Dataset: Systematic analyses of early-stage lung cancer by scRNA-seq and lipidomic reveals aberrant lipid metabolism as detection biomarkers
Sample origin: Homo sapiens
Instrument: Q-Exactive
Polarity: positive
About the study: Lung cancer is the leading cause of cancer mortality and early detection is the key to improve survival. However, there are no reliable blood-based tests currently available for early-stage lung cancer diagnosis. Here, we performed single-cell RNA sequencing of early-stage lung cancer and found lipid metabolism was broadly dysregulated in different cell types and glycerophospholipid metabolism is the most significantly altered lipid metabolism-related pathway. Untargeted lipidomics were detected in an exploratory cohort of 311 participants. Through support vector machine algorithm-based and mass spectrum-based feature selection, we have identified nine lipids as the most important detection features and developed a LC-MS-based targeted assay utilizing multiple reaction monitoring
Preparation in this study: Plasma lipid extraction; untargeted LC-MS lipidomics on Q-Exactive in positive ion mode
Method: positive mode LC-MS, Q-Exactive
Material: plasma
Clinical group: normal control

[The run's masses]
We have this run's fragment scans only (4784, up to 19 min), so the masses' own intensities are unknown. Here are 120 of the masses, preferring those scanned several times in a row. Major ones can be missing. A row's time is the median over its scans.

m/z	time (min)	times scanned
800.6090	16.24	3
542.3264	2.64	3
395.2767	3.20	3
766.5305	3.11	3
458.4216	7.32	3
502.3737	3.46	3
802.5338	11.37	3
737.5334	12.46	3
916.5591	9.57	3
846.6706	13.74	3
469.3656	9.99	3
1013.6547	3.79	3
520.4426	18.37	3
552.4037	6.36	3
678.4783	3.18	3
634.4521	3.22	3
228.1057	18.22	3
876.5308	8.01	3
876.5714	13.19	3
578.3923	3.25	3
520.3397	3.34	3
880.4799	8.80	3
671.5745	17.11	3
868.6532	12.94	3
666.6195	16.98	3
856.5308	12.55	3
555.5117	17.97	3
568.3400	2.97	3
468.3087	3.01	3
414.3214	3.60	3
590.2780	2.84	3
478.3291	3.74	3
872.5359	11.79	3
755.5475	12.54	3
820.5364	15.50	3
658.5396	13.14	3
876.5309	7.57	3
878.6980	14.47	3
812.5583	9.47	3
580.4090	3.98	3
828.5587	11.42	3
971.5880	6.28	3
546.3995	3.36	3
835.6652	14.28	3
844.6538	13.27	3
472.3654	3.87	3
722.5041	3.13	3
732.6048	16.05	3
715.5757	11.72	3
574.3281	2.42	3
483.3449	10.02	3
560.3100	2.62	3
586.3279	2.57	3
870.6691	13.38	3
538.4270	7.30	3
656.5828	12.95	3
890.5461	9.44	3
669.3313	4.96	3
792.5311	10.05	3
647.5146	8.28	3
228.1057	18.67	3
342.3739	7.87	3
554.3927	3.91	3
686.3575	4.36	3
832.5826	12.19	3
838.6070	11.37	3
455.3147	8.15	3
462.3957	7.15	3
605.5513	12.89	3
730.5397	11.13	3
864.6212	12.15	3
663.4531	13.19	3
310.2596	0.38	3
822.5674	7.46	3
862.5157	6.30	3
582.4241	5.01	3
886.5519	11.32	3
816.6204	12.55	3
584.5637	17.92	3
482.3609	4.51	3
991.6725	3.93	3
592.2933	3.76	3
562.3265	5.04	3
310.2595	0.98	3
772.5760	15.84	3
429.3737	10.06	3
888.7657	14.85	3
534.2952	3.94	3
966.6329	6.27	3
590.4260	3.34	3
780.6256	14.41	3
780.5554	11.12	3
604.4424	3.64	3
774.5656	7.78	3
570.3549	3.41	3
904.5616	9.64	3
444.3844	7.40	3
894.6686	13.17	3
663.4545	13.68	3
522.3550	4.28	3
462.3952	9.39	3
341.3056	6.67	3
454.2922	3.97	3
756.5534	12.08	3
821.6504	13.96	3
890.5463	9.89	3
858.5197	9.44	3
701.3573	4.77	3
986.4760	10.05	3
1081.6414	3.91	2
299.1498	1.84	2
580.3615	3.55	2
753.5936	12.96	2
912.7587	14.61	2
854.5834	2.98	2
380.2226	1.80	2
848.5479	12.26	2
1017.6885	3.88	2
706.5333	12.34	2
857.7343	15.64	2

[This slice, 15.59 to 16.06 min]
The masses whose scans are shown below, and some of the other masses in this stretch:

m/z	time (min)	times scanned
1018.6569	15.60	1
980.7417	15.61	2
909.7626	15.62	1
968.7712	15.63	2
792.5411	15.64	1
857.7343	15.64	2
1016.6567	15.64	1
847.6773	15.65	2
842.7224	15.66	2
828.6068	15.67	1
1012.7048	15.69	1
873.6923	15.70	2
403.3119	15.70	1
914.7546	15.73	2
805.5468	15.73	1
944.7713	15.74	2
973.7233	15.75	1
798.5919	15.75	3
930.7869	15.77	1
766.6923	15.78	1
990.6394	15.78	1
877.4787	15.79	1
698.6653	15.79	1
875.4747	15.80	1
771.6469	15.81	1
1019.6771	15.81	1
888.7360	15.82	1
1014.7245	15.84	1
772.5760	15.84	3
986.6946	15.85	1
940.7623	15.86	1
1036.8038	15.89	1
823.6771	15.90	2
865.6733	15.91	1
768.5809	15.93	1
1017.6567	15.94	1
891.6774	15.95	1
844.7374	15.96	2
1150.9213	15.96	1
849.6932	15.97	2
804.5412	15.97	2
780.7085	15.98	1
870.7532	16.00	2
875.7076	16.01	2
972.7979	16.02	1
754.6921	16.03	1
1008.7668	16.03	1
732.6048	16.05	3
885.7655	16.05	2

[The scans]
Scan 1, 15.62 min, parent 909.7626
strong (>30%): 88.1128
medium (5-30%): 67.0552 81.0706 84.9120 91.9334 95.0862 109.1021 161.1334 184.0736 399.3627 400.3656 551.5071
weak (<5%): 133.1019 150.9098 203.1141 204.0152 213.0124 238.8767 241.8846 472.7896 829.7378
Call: Ion formula C57H101N2O6+; adduct and structure open. Another ion of the same compound would help confirm this.
Peak formulas, by exact mass:
67.0552 C5H7+
81.0706 C6H9+
88.1128 C5H14N+
95.0862 C7H11+
109.1021 C8H13+
133.1019 C10H13+
161.1334 C12H17+
551.5071 C35H67O4+

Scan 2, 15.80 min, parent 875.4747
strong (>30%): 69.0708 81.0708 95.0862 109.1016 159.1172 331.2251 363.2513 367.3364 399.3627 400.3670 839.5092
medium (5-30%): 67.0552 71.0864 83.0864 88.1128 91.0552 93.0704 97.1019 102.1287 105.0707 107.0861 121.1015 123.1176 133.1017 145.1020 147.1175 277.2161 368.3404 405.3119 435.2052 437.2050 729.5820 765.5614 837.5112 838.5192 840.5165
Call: By mass alone: 147.1175 C11H15+, 145.1020 C11H13+, 133.1017 C10H13+, 123.1176 C9H15+, 121.1015 C9H13+, 109.1016 C8H13+, 107.0861 C8H11+, 105.0707 C8H9+, 102.1287 C6H16N+, 97.1019 C7H13+, 95.0862 C7H11+, 93.0704 C7H9+, 91.0552 C7H7+, 88.1128 C5H14N+, 83.0864 C6H11+, 81.0708 C6H9+, 71.0864 C5H11+, 69.0708 C5H9+, 67.0552 C5H7+. Possible markers: 91.0552 (benzyl or tropylium).

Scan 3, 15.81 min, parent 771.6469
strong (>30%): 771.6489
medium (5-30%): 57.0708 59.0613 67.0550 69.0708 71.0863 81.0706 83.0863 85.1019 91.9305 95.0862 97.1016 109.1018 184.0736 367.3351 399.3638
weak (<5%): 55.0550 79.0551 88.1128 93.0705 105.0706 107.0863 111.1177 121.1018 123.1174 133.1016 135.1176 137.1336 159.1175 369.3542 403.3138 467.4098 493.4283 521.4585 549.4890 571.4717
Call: Ion formula probably C47H88NaO6+.
Peak formulas, by exact mass:
55.0550 C4H7+
57.0708 C4H9+
67.0550 C5H7+
69.0708 C5H9+
71.0863 C5H11+
79.0551 C6H7+
81.0706 C6H9+
83.0863 C6H11+
85.1019 C6H13+
93.0705 C7H9+
95.0862 C7H11+
97.1016 C7H13+
105.0706 C8H9+
107.0863 C8H11+
109.1018 C8H13+
111.1177 C8H15+
121.1018 C9H13+
123.1174 C9H15+
133.1016 C10H13+
135.1176 C10H15+
137.1336 C10H17+
159.1175 C12H15+
571.4717 C35H64NaO4+
771.6489 C47H88NaO6+ (precursor)

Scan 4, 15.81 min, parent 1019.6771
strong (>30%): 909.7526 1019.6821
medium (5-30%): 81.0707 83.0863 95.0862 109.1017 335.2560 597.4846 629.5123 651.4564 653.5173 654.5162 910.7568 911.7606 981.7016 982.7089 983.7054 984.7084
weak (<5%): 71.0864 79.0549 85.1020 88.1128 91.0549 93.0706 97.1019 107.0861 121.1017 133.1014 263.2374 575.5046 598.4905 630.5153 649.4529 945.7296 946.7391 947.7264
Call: Neutral losses: HCl to 983.7054. By mass alone: 121.1017 C9H13+, 109.1017 C8H13+, 107.0861 C8H11+, 97.1019 C7H13+, 95.0862 C7H11+, 93.0706 C7H9+, 91.0549 C7H7+, 88.1128 C5H14N+, 85.1020 C6H13+, 83.0863 C6H11+, 81.0707 C6H9+, 79.0549 C6H7+, 71.0864 C5H11+.

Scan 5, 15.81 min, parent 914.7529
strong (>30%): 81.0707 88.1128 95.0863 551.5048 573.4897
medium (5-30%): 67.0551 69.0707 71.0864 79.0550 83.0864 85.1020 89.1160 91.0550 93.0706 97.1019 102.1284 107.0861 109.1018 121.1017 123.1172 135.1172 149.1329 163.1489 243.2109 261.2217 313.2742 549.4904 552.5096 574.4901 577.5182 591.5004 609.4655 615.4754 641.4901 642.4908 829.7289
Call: By mass alone: 163.1489 C12H19+, 149.1329 C11H17+, 123.1172 C9H15+, 121.1017 C9H13+, 109.1018 C8H13+, 107.0861 C8H11+, 102.1284 C6H16N+, 97.1019 C7H13+, 95.0863 C7H11+, 93.0706 C7H9+, 91.0550 C7H7+, 88.1128 C5H14N+, 85.1020 C6H13+, 83.0864 C6H11+, 81.0707 C6H9+, 79.0550 C6H7+, 71.0864 C5H11+, 69.0707 C5H9+, 67.0551 C5H7+.

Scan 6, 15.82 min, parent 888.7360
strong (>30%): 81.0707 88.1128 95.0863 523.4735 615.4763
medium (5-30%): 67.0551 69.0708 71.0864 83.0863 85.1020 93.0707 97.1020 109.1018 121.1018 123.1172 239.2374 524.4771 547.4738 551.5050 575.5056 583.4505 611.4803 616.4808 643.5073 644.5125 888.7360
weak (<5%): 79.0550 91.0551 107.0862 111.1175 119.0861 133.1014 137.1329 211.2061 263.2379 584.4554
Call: By mass alone: 123.1172 C9H15+, 121.1018 C9H13+, 109.1018 C8H13+, 97.1020 C7H13+, 95.0863 C7H11+, 93.0707 C7H9+, 88.1128 C5H14N+, 85.1020 C6H13+, 83.0863 C6H11+, 81.0707 C6H9+, 71.0864 C5H11+, 69.0708 C5H9+, 67.0551 C5H7+.

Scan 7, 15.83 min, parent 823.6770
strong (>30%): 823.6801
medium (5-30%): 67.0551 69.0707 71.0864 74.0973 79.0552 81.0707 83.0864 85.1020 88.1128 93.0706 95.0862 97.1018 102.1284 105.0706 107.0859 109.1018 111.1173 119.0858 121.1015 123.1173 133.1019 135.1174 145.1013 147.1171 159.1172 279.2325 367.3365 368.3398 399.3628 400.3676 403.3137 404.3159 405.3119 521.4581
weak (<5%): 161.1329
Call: Ion formula probably C51H92NaO6+.
Peak formulas, by exact mass:
67.0551 C5H7+
69.0707 C5H9+
71.0864 C5H11+
79.0552 C6H7+
81.0707 C6H9+
83.0864 C6H11+
85.1020 C6H13+
93.0706 C7H9+
95.0862 C7H11+
97.1018 C7H13+
105.0706 C8H9+
107.0859 C8H11+
109.1018 C8H13+
111.1173 C8H15+
119.0858 C9H11+
121.1015 C9H13+
123.1173 C9H15+
133.1019 C10H13+
135.1174 C10H15+
145.1013 C11H13+
147.1171 C11H15+
159.1172 C12H15+
161.1329 C12H17+
405.3119 C27H42NaO+
823.6801 C51H92NaO6+ (precursor)

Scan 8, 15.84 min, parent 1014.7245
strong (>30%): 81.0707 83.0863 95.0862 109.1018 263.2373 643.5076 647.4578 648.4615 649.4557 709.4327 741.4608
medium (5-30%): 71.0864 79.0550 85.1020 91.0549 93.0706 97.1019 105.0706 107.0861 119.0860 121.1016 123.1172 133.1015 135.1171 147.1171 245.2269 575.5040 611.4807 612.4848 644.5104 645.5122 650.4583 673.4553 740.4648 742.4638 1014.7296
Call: By mass alone: 123.1172 C9H15+, 121.1016 C9H13+, 119.0860 C9H11+, 109.1018 C8H13+, 107.0861 C8H11+, 105.0706 C8H9+, 97.1019 C7H13+, 95.0862 C7H11+, 93.0706 C7H9+, 91.0549 C7H7+, 85.1020 C6H13+, 83.0863 C6H11+, 81.0707 C6H9+, 79.0550 C6H7+, 71.0864 C5H11+. Possible markers: 91.0549 (benzyl or tropylium).

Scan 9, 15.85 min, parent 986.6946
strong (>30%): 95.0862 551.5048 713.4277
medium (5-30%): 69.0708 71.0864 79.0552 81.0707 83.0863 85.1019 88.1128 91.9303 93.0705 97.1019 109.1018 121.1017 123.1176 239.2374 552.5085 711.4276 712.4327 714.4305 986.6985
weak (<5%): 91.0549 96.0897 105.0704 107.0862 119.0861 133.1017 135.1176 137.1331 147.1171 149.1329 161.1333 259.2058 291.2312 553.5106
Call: By mass alone: 123.1176 C9H15+, 121.1017 C9H13+, 109.1018 C8H13+, 97.1019 C7H13+, 95.0862 C7H11+, 93.0705 C7H9+, 88.1128 C5H14N+, 85.1019 C6H13+, 83.0863 C6H11+, 81.0707 C6H9+, 79.0552 C6H7+, 71.0864 C5H11+, 69.0708 C5H9+.

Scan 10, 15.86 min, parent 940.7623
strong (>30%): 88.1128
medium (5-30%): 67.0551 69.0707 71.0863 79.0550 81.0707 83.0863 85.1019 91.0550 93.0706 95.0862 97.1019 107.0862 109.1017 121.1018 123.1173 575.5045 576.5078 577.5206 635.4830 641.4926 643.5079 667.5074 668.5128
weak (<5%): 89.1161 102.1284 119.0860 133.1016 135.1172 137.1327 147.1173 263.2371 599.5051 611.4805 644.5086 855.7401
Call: By mass alone: 123.1173 C9H15+, 121.1018 C9H13+, 109.1017 C8H13+, 107.0862 C8H11+, 97.1019 C7H13+, 95.0862 C7H11+, 93.0706 C7H9+, 91.0550 C7H7+, 88.1128 C5H14N+, 85.1019 C6H13+, 83.0863 C6H11+, 81.0707 C6H9+, 79.0550 C6H7+, 71.0863 C5H11+, 69.0707 C5H9+, 67.0551 C5H7+.

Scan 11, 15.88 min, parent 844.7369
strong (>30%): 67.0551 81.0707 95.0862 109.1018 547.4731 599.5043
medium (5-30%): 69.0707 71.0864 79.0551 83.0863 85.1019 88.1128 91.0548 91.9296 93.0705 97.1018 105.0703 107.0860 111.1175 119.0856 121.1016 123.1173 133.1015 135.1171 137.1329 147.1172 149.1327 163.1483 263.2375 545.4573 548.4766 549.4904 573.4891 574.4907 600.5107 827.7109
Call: Level 3: TG 50:4 | C53H94O6 | [M+NH4]+. Sum composition; the individual chains are not resolved.
Peak formulas, by exact mass:
67.0551 C5H7+
69.0707 C5H9+
71.0864 C5H11+
79.0551 C6H7+
81.0707 C6H9+
83.0863 C6H11+
85.1019 C6H13+
88.1128 C5H14N+
91.0548 C7H7+
93.0705 C7H9+
95.0862 C7H11+
97.1018 C7H13+
105.0703 C8H9+
107.0860 C8H11+
109.1018 C8H13+
111.1175 C8H15+
119.0856 C9H11+
121.1016 C9H13+
123.1173 C9H15+
133.1015 C10H13+
135.1171 C10H15+
137.1329 C10H17+
147.1172 C11H15+
149.1327 C11H17+
163.1483 C12H19+
263.2375 C18H31O+
545.4573 C35H61O4+
547.4731 C35H63O4+
549.4904 C35H65O4+
573.4891 C37H65O4+
599.5043 C39H67O4+
827.7109 C53H95O6+ loss of NH3

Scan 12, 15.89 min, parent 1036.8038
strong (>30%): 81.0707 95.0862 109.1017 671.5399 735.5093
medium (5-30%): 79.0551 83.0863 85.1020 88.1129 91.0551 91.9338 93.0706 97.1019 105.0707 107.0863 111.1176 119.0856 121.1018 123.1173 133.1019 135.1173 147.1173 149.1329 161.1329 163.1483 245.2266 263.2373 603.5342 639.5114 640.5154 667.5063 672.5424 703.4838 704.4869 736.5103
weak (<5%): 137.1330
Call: By mass alone: 149.1329 C11H17+, 147.1173 C11H15+, 135.1173 C10H15+, 133.1019 C10H13+, 123.1173 C9H15+, 121.1018 C9H13+, 111.1176 C8H15+, 109.1017 C8H13+, 107.0863 C8H11+, 105.0707 C8H9+, 97.1019 C7H13+, 95.0862 C7H11+, 93.0706 C7H9+, 91.0551 C7H7+, 88.1129 C5H14N+, 85.1020 C6H13+, 83.0863 C6H11+, 81.0707 C6H9+, 79.0551 C6H7+.

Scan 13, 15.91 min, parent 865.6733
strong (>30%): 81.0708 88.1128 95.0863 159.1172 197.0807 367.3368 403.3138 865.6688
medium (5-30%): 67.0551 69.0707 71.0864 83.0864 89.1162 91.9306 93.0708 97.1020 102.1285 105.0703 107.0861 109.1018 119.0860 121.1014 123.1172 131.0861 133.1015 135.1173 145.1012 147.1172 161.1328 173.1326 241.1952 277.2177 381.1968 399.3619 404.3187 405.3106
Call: Elutes with scan 11, and the two masses fit one molecule, C53H94O6, as [M+NH4]+ there and [M+K]+ here. The ion is then C53H94KO6+.
Peak formulas, by exact mass:
67.0551 C5H7+
69.0707 C5H9+
71.0864 C5H11+
81.0708 C6H9+
83.0864 C6H11+
93.0708 C7H9+
95.0863 C7H11+
97.1020 C7H13+
105.0703 C8H9+
107.0861 C8H11+
109.1018 C8H13+
119.0860 C9H11+
121.1014 C9H13+
123.1172 C9H15+
131.0861 C10H11+
133.1015 C10H13+
135.1173 C10H15+
145.1012 C11H13+
147.1172 C11H15+
159.1172 C12H15+
161.1328 C12H17+
173.1326 C13H17+
197.0807 C10H13O4+
241.1952 C18H25+
277.2177 C18H29O2+
367.3368 C27H43+
399.3619 C28H47O+
865.6688 C53H94KO6+ (precursor)

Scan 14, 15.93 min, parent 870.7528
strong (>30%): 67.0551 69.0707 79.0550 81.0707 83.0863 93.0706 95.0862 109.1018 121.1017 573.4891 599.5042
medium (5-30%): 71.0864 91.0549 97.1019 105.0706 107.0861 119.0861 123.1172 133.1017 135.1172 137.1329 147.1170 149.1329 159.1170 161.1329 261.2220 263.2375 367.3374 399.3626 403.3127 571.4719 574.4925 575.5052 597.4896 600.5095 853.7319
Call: [M+NH4]+ of TG 52:5, C55H96O6 (rule-based lipid annotation).
Peak formulas, by exact mass:
67.0551 C5H7+
69.0707 C5H9+
71.0864 C5H11+
79.0550 C6H7+
81.0707 C6H9+
83.0863 C6H11+
91.0549 C7H7+
93.0706 C7H9+
95.0862 C7H11+
97.1019 C7H13+
105.0706 C8H9+
107.0861 C8H11+
109.1018 C8H13+
119.0861 C9H11+
121.1017 C9H13+
123.1172 C9H15+
133.1017 C10H13+
135.1172 C10H15+
137.1329 C10H17+
147.1170 C11H15+
149.1329 C11H17+
159.1170 C12H15+
161.1329 C12H17+
261.2220 C18H29O+
263.2375 C18H31O+
367.3374 C27H43+
399.3626 C28H47O+
571.4719 C37H63O4+
573.4891 C37H65O4+
575.5052 C37H67O4+
597.4896 C39H65O4+
599.5042 C39H67O4+
853.7319 C55H97O6+ loss of NH3

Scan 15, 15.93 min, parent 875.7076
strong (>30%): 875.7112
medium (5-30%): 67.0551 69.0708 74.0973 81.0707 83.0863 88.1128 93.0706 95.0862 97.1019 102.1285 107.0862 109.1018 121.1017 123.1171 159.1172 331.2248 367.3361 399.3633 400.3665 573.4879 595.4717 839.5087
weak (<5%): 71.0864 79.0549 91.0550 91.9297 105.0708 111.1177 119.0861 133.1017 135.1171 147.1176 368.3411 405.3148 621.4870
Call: Elutes with scan 14, and the two masses fit one molecule, C55H96O6, as [M+NH4]+ there and [M+Na]+ here. The ion is then C55H96NaO6+.
Peak formulas, by exact mass:
67.0551 C5H7+
69.0708 C5H9+
71.0864 C5H11+
79.0549 C6H7+
81.0707 C6H9+
83.0863 C6H11+
91.0550 C7H7+
93.0706 C7H9+
95.0862 C7H11+
97.1019 C7H13+
105.0708 C8H9+
107.0862 C8H11+
109.1018 C8H13+
111.1177 C8H15+
119.0861 C9H11+
121.1017 C9H13+
123.1171 C9H15+
133.1017 C10H13+
135.1171 C10H15+
147.1176 C11H15+
159.1172 C12H15+
331.2248 C19H32NaO3+
875.7112 C55H96NaO6+ (precursor)

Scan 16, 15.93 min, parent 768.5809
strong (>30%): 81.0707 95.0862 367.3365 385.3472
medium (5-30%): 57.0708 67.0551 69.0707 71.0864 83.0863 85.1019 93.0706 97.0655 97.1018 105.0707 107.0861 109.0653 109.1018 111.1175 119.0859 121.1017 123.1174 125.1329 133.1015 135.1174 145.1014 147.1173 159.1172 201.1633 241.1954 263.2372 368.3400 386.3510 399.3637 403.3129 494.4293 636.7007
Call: Ion formula probably C40H82NO12+. The call may need more than this one scan.
Peak formulas, by exact mass:
57.0708 C4H9+
67.0551 C5H7+
69.0707 C5H9+
71.0864 C5H11+
81.0707 C6H9+
83.0863 C6H11+
85.1019 C6H13+
93.0706 C7H9+
95.0862 C7H11+
97.0655 C6H9O+
97.1018 C7H13+
105.0707 C8H9+
107.0861 C8H11+
109.0653 C7H9O+
109.1018 C8H13+
111.1175 C8H15+
119.0859 C9H11+
121.1017 C9H13+
123.1174 C9H15+
125.1329 C9H17+
133.1015 C10H13+
135.1174 C10H15+
145.1014 C11H13+
147.1173 C11H15+
159.1172 C12H15+
201.1633 C15H21+
241.1954 C18H25+
263.2372 C18H31O+
367.3365 C27H43+
385.3472 C27H45O+
399.3637 C28H47O+
Candidates for C40H78O12 [M+NH4]+, with the chance of each:
CCCCCCCCCCCC(=O)OCCOCCOCCOCCOCCOCCOCCOCCOCCOC(=O)CCCCCCCCC, p=20%
none of these, p=80%

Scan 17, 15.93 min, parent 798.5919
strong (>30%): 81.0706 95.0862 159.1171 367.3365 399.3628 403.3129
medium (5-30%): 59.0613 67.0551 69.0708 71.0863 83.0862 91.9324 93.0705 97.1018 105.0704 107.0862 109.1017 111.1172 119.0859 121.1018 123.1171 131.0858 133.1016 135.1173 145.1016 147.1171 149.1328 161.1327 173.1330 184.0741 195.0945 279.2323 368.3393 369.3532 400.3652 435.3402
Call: By mass alone: 145.1016 C11H13+, 135.1173 C10H15+, 133.1016 C10H13+, 121.1018 C9H13+, 119.0859 C9H11+, 111.1172 C8H15+, 109.1017 C8H13+, 107.0862 C8H11+, 105.0704 C8H9+, 97.1018 C7H13+, 95.0862 C7H11+, 93.0705 C7H9+, 83.0862 C6H11+, 81.0706 C6H9+, 71.0863 C5H11+, 69.0708 C5H9+, 67.0551 C5H7+, 59.0613 C2H7N2+.

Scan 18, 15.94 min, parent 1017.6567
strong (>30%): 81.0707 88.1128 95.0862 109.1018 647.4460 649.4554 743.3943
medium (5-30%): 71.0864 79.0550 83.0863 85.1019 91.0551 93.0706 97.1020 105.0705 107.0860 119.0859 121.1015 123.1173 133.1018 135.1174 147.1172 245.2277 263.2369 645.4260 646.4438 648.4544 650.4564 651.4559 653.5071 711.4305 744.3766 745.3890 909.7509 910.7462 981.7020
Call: By mass alone: 147.1172 C11H15+, 135.1174 C10H15+, 133.1018 C10H13+, 123.1173 C9H15+, 121.1015 C9H13+, 119.0859 C9H11+, 109.1018 C8H13+, 107.0860 C8H11+, 105.0705 C8H9+, 97.1020 C7H13+, 95.0862 C7H11+, 93.0706 C7H9+, 91.0551 C7H7+, 88.1128 C5H14N+, 85.1019 C6H13+, 83.0863 C6H11+, 81.0707 C6H9+, 79.0550 C6H7+, 71.0864 C5H11+.

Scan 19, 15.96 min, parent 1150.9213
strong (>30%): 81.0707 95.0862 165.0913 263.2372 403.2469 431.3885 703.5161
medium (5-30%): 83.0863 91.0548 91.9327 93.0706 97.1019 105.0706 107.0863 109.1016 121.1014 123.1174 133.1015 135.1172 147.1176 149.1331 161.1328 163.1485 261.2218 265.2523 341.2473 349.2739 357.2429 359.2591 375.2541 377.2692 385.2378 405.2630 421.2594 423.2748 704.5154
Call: By mass alone: 149.1331 C11H17+, 147.1176 C11H15+, 133.1015 C10H13+, 123.1174 C9H15+, 109.1016 C8H13+, 107.0863 C8H11+, 105.0706 C8H9+, 97.1019 C7H13+, 95.0862 C7H11+, 93.0706 C7H9+, 91.0548 C7H7+, 83.0863 C6H11+, 81.0707 C6H9+. Possible markers: 91.0548 (benzyl or tropylium).

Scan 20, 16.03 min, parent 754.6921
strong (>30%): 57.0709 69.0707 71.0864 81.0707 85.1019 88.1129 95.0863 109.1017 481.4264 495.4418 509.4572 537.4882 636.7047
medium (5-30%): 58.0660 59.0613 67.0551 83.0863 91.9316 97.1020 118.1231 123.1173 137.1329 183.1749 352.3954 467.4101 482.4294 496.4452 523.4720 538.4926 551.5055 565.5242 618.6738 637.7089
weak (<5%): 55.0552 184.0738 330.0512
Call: Ion formula C46H92NO6+; adduct and structure open. Class: Glycerolipids.
Peak formulas, by exact mass:
55.0552 C4H7+
57.0709 C4H9+
67.0551 C5H7+
69.0707 C5H9+
71.0864 C5H11+
81.0707 C6H9+
83.0863 C6H11+
85.1019 C6H13+
95.0863 C7H11+
97.1020 C7H13+
109.1017 C8H13+
123.1173 C9H15+
137.1329 C10H17+
183.1749 C12H23O+
352.3954 C24H50N+
467.4101 C29H55O4+
481.4264 C30H57O4+
495.4418 C31H59O4+
509.4572 C32H61O4+
523.4720 C33H63O4+
537.4882 C34H65O4+
551.5055 C35H67O4+
565.5242 C36H69O4+ loss of C10H23NO2
636.7047 C43H90NO+ loss of C3H2O5

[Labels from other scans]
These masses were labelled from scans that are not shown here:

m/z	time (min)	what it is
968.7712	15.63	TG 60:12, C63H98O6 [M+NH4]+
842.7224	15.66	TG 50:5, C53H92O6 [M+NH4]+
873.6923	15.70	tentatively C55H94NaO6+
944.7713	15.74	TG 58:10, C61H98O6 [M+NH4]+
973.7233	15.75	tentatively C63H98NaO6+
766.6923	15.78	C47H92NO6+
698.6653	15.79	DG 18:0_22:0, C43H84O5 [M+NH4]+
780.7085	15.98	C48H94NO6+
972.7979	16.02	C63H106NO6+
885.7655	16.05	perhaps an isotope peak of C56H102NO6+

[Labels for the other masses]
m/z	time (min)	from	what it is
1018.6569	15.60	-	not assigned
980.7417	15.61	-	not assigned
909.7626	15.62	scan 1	probably C57H101N2O6+
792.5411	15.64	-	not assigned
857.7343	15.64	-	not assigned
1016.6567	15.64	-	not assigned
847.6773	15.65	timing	probably [M+Na]+ of the molecule that gives 842.7224 (TG 50:5)
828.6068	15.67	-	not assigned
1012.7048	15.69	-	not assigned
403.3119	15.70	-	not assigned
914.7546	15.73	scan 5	not assigned
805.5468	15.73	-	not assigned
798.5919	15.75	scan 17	not assigned
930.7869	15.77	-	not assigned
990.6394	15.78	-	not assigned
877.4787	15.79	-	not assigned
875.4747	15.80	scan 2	not assigned
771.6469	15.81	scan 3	tentatively C47H88NaO6+
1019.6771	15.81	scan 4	not assigned
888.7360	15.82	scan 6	not assigned
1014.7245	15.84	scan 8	not assigned
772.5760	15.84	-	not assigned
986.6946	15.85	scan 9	not assigned
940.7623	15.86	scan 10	not assigned
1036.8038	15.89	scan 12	not assigned
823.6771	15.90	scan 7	tentatively C51H92NaO6+
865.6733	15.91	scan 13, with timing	probably [M+K]+ of the molecule that gives 844.7374 (TG 50:4)
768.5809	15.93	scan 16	tentatively C40H82NO12+
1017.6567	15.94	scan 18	not assigned
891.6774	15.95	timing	probably [M+K]+ of the molecule that gives 870.7532 (TG 52:5)
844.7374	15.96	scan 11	TG 50:4, C53H94O6 [M+NH4]+
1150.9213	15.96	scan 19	not assigned
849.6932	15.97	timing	probably [M+Na]+ of the molecule that gives 844.7374 (TG 50:4)
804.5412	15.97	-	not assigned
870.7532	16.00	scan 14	TG 52:5, C55H96O6 [M+NH4]+
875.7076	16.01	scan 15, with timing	probably [M+Na]+ of the molecule that gives 870.7532 (TG 52:5)
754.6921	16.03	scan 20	C46H92NO6+
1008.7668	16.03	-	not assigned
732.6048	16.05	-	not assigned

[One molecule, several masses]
- At 15.66 min, 2 masses probably come from one molecule, TG 50:5 (C53H92O6): 842.7224 [M+NH4]+ and 847.6773 [M+Na]+.
- At 15.96 min, 3 masses probably come from one molecule, TG 50:4 (C53H94O6): 844.7374 [M+NH4]+, 849.6932 [M+Na]+ and 865.6733 [M+K]+.
- At 16.00 min, 3 masses probably come from one molecule, TG 52:5 (C55H96O6): 870.7532 [M+NH4]+, 875.7076 [M+Na]+ and 891.6774 [M+K]+.